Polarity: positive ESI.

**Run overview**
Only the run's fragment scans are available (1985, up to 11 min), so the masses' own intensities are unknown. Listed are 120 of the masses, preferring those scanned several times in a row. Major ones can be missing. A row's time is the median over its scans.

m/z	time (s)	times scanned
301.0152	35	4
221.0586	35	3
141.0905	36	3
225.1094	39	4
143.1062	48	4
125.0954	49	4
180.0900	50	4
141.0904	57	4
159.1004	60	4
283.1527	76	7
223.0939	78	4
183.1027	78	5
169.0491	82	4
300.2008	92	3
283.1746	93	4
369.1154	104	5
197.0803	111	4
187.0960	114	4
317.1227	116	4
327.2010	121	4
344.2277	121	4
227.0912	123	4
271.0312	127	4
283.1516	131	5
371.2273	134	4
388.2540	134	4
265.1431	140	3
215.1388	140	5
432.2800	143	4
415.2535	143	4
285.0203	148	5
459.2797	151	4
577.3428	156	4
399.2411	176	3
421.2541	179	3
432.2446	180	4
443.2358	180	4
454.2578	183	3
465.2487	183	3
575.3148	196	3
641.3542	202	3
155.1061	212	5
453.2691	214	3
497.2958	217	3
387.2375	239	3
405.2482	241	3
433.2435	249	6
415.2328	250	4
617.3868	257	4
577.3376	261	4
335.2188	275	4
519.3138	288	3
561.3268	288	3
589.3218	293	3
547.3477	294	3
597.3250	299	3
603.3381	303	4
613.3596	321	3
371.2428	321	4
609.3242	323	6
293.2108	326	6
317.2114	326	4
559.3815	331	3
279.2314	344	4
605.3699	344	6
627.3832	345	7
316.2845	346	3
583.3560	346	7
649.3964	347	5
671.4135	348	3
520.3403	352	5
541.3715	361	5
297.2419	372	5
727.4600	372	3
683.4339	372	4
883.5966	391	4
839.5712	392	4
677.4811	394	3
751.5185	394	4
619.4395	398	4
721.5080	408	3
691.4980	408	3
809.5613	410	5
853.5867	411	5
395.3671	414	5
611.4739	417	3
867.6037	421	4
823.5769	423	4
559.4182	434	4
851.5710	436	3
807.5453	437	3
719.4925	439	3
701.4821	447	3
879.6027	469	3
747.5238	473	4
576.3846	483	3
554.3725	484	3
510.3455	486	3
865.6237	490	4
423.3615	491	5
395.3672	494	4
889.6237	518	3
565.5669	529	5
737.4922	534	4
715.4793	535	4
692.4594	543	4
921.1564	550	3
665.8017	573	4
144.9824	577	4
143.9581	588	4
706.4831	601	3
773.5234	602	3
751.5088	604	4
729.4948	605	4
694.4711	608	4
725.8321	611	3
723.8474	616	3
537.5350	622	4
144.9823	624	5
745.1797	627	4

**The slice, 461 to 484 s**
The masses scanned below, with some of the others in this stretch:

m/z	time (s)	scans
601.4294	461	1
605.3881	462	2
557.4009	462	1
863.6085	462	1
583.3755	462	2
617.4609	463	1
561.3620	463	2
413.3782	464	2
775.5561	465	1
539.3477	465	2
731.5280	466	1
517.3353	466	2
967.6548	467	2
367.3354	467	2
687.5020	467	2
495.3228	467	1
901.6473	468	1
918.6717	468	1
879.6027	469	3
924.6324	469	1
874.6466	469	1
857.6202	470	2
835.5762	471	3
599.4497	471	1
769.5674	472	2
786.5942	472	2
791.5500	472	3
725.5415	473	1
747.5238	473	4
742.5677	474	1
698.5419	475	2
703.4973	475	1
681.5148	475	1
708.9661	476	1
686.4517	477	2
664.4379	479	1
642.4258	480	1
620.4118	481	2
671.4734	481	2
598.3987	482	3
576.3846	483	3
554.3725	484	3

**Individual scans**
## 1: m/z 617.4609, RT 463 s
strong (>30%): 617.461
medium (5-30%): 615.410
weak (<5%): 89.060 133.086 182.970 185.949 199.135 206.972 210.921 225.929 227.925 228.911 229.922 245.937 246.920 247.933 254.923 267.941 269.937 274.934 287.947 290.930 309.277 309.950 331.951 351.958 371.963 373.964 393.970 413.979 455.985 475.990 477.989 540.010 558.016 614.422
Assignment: Ion formula C32H66NaO9+; adduct and structure open. This ion alone may not settle the call.

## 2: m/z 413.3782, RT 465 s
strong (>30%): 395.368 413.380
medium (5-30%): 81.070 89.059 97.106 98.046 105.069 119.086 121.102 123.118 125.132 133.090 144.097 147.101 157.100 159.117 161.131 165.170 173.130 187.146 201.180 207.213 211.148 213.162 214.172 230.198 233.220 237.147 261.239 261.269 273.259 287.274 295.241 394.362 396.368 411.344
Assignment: Fragments with one fitting formula: 161.131 C12H17+, 159.117 C12H15+, 147.101 C7H15O3+, 125.132 C9H17+, 105.069 C8H9+, 89.059 C4H9O2+, 81.070 C6H9+. No formula scored well. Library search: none.

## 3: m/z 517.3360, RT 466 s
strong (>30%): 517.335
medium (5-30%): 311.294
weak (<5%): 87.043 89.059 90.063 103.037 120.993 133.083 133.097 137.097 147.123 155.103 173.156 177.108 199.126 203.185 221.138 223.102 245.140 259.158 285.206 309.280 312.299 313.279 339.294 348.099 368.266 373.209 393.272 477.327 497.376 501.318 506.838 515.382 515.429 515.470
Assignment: Tentative composition C27H49O9+. This scan alone may not settle the call.

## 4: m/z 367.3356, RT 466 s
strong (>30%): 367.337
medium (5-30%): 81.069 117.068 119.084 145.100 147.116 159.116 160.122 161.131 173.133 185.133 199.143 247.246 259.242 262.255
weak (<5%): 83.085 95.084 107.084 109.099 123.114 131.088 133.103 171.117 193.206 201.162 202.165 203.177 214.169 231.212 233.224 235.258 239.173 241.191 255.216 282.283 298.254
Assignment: Ranked ion formulas (unconfirmed): C27H43+, score 0.68. If C27H43+: fragment formulas: 201.162 C15H21+, 161.131 C12H17+, 159.116 C12H15+, 147.116 C11H15+, 145.100 C11H13+, 119.084 C9H11+, 95.084 C7H11+, 83.085 C6H11+, 81.069 C6H9+. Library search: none.

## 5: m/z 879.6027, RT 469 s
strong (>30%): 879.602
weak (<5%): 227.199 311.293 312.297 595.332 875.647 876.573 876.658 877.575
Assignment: Tentative composition C44H88NaO15+. This ion alone may not settle the call.

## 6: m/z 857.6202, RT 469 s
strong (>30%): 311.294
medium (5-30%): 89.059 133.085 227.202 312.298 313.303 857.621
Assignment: Tentative composition C44H89O15+. This ion alone may not settle the call.
Peak formulas, by exact mass:
- 89.059 = C4H9O2+
- 133.085 = C6H13O3+
- 311.294 = C20H39O2+
- 857.621 = C44H89O15+ precursor

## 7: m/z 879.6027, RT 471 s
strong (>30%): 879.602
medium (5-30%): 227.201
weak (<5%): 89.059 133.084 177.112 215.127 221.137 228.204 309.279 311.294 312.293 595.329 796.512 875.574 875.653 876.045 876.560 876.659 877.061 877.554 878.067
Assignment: C44H88NaO15+; most likely C44H88O15 as [M+Na]+. No structure assigned. This ion alone may not settle the call.
Peak formulas, by exact mass:
- 89.059 = C4H9O2+
- 133.084 = C6H13O3+
- 177.112 = C8H17O4+
- 215.127 = C11H19O4+
- 221.137 = C10H21O5+
- 227.201 = C14H27O2+
- 309.279 = C20H37O2+
- 311.294 = C20H39O2+
- 595.329 = C26H52NaO13+
- 879.602 = C44H88NaO15+ precursor

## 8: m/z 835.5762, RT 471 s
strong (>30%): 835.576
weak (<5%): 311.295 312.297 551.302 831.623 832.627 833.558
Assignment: Ion formula C42H84NaO14+; adduct and structure open. This ion alone may not settle the call.

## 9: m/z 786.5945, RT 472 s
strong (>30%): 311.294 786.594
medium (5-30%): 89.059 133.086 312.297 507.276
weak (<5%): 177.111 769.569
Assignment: Tentative composition C40H84NO13+. This ion alone may not settle the call.
Peak formulas, by exact mass:
- 89.059 = C4H9O2+
- 133.086 = C6H13O3+
- 177.111 = C8H17O4+
- 311.294 = C20H39O2+
- 786.594 = C40H84NO13+ precursor

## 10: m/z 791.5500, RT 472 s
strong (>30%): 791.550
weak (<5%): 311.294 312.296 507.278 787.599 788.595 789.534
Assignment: Ion formula C40H80NaO13+; adduct and structure open. This ion alone may not settle the call.

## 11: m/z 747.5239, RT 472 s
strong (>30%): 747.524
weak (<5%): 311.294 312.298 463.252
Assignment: Tentative composition C38H76NaO12+. This scan alone may not settle the call.

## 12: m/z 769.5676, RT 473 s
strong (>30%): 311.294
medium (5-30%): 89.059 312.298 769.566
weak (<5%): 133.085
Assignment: [M+H]+ of C40H80O13; a weak lead is CCCCCCCCCCCCCCCCCC(=O)OCCOCCOCCOCCOCCOCCOCCOCCOCCOCCOCCO or something close to it.
Peak formulas, by exact mass:
- 89.059 = C4H9O2+
- 133.085 = C6H13O3+
- 311.294 = C20H39O2+
- 769.566 = C40H81O13+ precursor

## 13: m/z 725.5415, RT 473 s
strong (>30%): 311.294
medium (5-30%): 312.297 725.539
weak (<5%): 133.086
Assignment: [M+H]+ of C38H76O12; a weak lead is CCCCCCCCCCCCCCCCCC(=O)OCCOCCOCCOCCOCCOCCOCCOCCOCCOCCO or something close to it.
Peak formulas, by exact mass:
- 133.086 = C6H13O3+
- 311.294 = C20H39O2+
- 725.539 = C38H77O12+ precursor

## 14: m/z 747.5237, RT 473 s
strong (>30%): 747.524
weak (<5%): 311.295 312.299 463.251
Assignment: Comes out with scan 13, and the two masses fit one molecule, C38H76O12, as [M+H]+ there and [M+Na]+ here. So this ion is probably C38H76NaO12+.

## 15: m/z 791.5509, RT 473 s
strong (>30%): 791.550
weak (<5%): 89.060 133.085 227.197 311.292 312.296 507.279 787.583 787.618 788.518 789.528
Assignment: Elutes with scan 12, and the two masses fit one molecule, C40H80O13, as [M+H]+ there and [M+Na]+ here. The ion is then C40H80NaO13+.

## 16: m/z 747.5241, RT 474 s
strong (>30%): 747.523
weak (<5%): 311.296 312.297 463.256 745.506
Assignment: Elutes with scan 13, and together they fit one molecule, C38H76O12, as [M+H]+ there and [M+Na]+ here. So this ion is probably C38H76NaO12+.

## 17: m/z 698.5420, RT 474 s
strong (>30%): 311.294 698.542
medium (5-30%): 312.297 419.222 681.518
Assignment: [M+NH4]+ of C36H72O11; probably CCCCCCCCCCCCCCCCCC(=O)OCCOCCOCCOCCOCCOCCOCCOCCOCCO or a near isomer.
Peak formulas, by exact mass:
- 311.294 = C20H39O2+
- 698.542 = C36H76NO11+ precursor

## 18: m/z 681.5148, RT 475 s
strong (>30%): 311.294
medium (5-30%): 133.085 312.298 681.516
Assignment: Comes out with scan 17, and the two masses fit one molecule, C36H72O11, as [M+NH4]+ there and [M+H]+ here. [M+H]+ of C36H72O11; a weak lead is CCCCCCCCCCCCCCCCCC(=O)OCCOCCOCCOCCOCCOCCOCCOCCOCCO or something close to it. Class: Fatty Acyls.
Peak formulas, by exact mass:
- 133.085 = C6H13O3+
- 311.294 = C20H39O2+
- 681.516 = C36H73O11+ precursor

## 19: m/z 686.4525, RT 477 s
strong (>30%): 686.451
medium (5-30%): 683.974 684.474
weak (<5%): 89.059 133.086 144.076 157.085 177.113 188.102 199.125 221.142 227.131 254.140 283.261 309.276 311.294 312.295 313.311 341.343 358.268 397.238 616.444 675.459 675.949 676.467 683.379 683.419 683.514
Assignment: Fragments with one fitting formula: 144.076 C5H10N3O2+, 89.059 C4H9O2+. No formula scored well. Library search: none.

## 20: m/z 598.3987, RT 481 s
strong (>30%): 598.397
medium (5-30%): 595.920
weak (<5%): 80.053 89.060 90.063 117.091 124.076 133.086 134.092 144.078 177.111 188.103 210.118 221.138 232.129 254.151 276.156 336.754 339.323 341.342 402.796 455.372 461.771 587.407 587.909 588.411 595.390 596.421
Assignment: Fragments with one fitting formula: 133.086 C6H13O3+, 117.091 C6H13O2+, 89.060 C4H9O2+. No formula scored well. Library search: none.

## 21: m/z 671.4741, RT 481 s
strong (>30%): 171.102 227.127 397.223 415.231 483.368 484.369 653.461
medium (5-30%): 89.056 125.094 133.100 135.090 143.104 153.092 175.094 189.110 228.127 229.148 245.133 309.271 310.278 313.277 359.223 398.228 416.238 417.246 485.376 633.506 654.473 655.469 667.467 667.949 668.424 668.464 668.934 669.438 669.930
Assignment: Ion formula C37H67O10+; adduct and structure open. This scan alone may not settle the call.

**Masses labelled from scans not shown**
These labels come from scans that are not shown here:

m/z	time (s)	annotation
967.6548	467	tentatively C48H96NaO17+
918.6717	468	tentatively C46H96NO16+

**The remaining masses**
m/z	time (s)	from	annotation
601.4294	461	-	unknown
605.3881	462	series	likely an ethoxylated polymer, one of a series with steps of C2H4O
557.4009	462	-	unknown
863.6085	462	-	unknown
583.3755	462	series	likely an ethoxylated polymer, one of a series with steps of C2H4O
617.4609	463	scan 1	probably C32H66NaO9+
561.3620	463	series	likely an ethoxylated polymer, one of a series with steps of C2H4O
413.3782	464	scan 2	unknown
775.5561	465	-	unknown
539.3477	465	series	likely an ethoxylated polymer, one of a series with steps of C2H4O
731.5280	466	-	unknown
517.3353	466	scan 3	tentatively C27H49O9+, in a PEG-type series, so probably a contaminant
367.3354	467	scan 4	unknown
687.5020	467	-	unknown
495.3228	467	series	likely an ethoxylated polymer, one of a series with steps of C2H4O
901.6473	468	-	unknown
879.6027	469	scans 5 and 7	probably C44H88O15 [M+Na]+
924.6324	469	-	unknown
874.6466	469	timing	probably [M+NH4]+ of the molecule that gives 879.6027 (C44H88O15)
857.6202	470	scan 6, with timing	probably [M+H]+ of the molecule that gives 879.6027 (C44H88O15)
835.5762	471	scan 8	probably C42H84NaO14+
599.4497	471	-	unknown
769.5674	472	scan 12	tentatively CCCCCCCCCCCCCCCCCC(=O)OCCOCCOCCOCCOCCOCCOCCOCCOCCOCCOCCO or an isomer, C40H80O13 [M+H]+, usually a lab contaminant
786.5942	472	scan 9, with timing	probably [M+NH4]+ of the molecule that gives 769.5674 (C40H80O13), usually a lab contaminant
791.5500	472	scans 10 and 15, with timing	probably [M+Na]+ of the molecule that gives 769.5674 (C40H80O13), usually a lab contaminant
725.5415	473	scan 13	tentatively CCCCCCCCCCCCCCCCCC(=O)OCCOCCOCCOCCOCCOCCOCCOCCOCCOCCO or an isomer, C38H76O12 [M+H]+, usually a lab contaminant
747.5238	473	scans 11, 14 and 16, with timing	probably [M+Na]+ of the molecule that gives 725.5415 (C38H76O12), usually a lab contaminant
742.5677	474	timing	probably [M+NH4]+ of the molecule that gives 725.5415 (C38H76O12), usually a lab contaminant
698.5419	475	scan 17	likely CCCCCCCCCCCCCCCCCC(=O)OCCOCCOCCOCCOCCOCCOCCOCCOCCO or an isomer, C36H72O11 [M+NH4]+, usually a lab contaminant
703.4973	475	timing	probably [M+Na]+ of the molecule that gives 698.5419 (C36H72O11), usually a lab contaminant
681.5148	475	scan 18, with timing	probably [M+H]+ of the molecule that gives 698.5419 (C36H72O11), usually a lab contaminant
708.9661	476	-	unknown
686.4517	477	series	likely an ethoxylated polymer, one of a series with steps of C2H4O
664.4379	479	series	likely an ethoxylated polymer, one of a series with steps of C2H4O
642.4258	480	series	likely an ethoxylated polymer, one of a series with steps of C2H4O
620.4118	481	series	likely an ethoxylated polymer, one of a series with steps of C2H4O
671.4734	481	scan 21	probably C37H67O10+
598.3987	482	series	likely an ethoxylated polymer, one of a series with steps of C2H4O
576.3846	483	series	likely an ethoxylated polymer, one of a series with steps of C2H4O
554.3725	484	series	likely an ethoxylated polymer, one of a series with steps of C2H4O

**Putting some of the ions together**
- At 469 s, 3 masses probably come from one molecule, C44H88O15: 879.6027 [M+Na]+, 857.6202 [M+H]+ and 874.6466 [M+NH4]+.
- At 472 s, 3 masses probably come from one molecule, tentatively CCCCCCCCCCCCCCCCCC(=O)OCCOCCOCCOCCOCCOCCOCCOCCOCCOCCOCCO or an isomer (C40H80O13), usually a lab contaminant: 769.5674 [M+H]+, 791.5500 [M+Na]+ and 786.5942 [M+NH4]+.
- At 473 s, 3 masses probably come from one molecule, tentatively CCCCCCCCCCCCCCCCCC(=O)OCCOCCOCCOCCOCCOCCOCCOCCOCCOCCO or an isomer (C38H76O12), usually a lab contaminant: 725.5415 [M+H]+, 747.5238 [M+Na]+ and 742.5677 [M+NH4]+.
- At 475 s, 3 masses probably come from one molecule, likely CCCCCCCCCCCCCCCCCC(=O)OCCOCCOCCOCCOCCOCCOCCOCCOCCO or an isomer (C36H72O11), usually a lab contaminant: 698.5419 [M+NH4]+, 681.5148 [M+H]+ and 703.4973 [M+Na]+.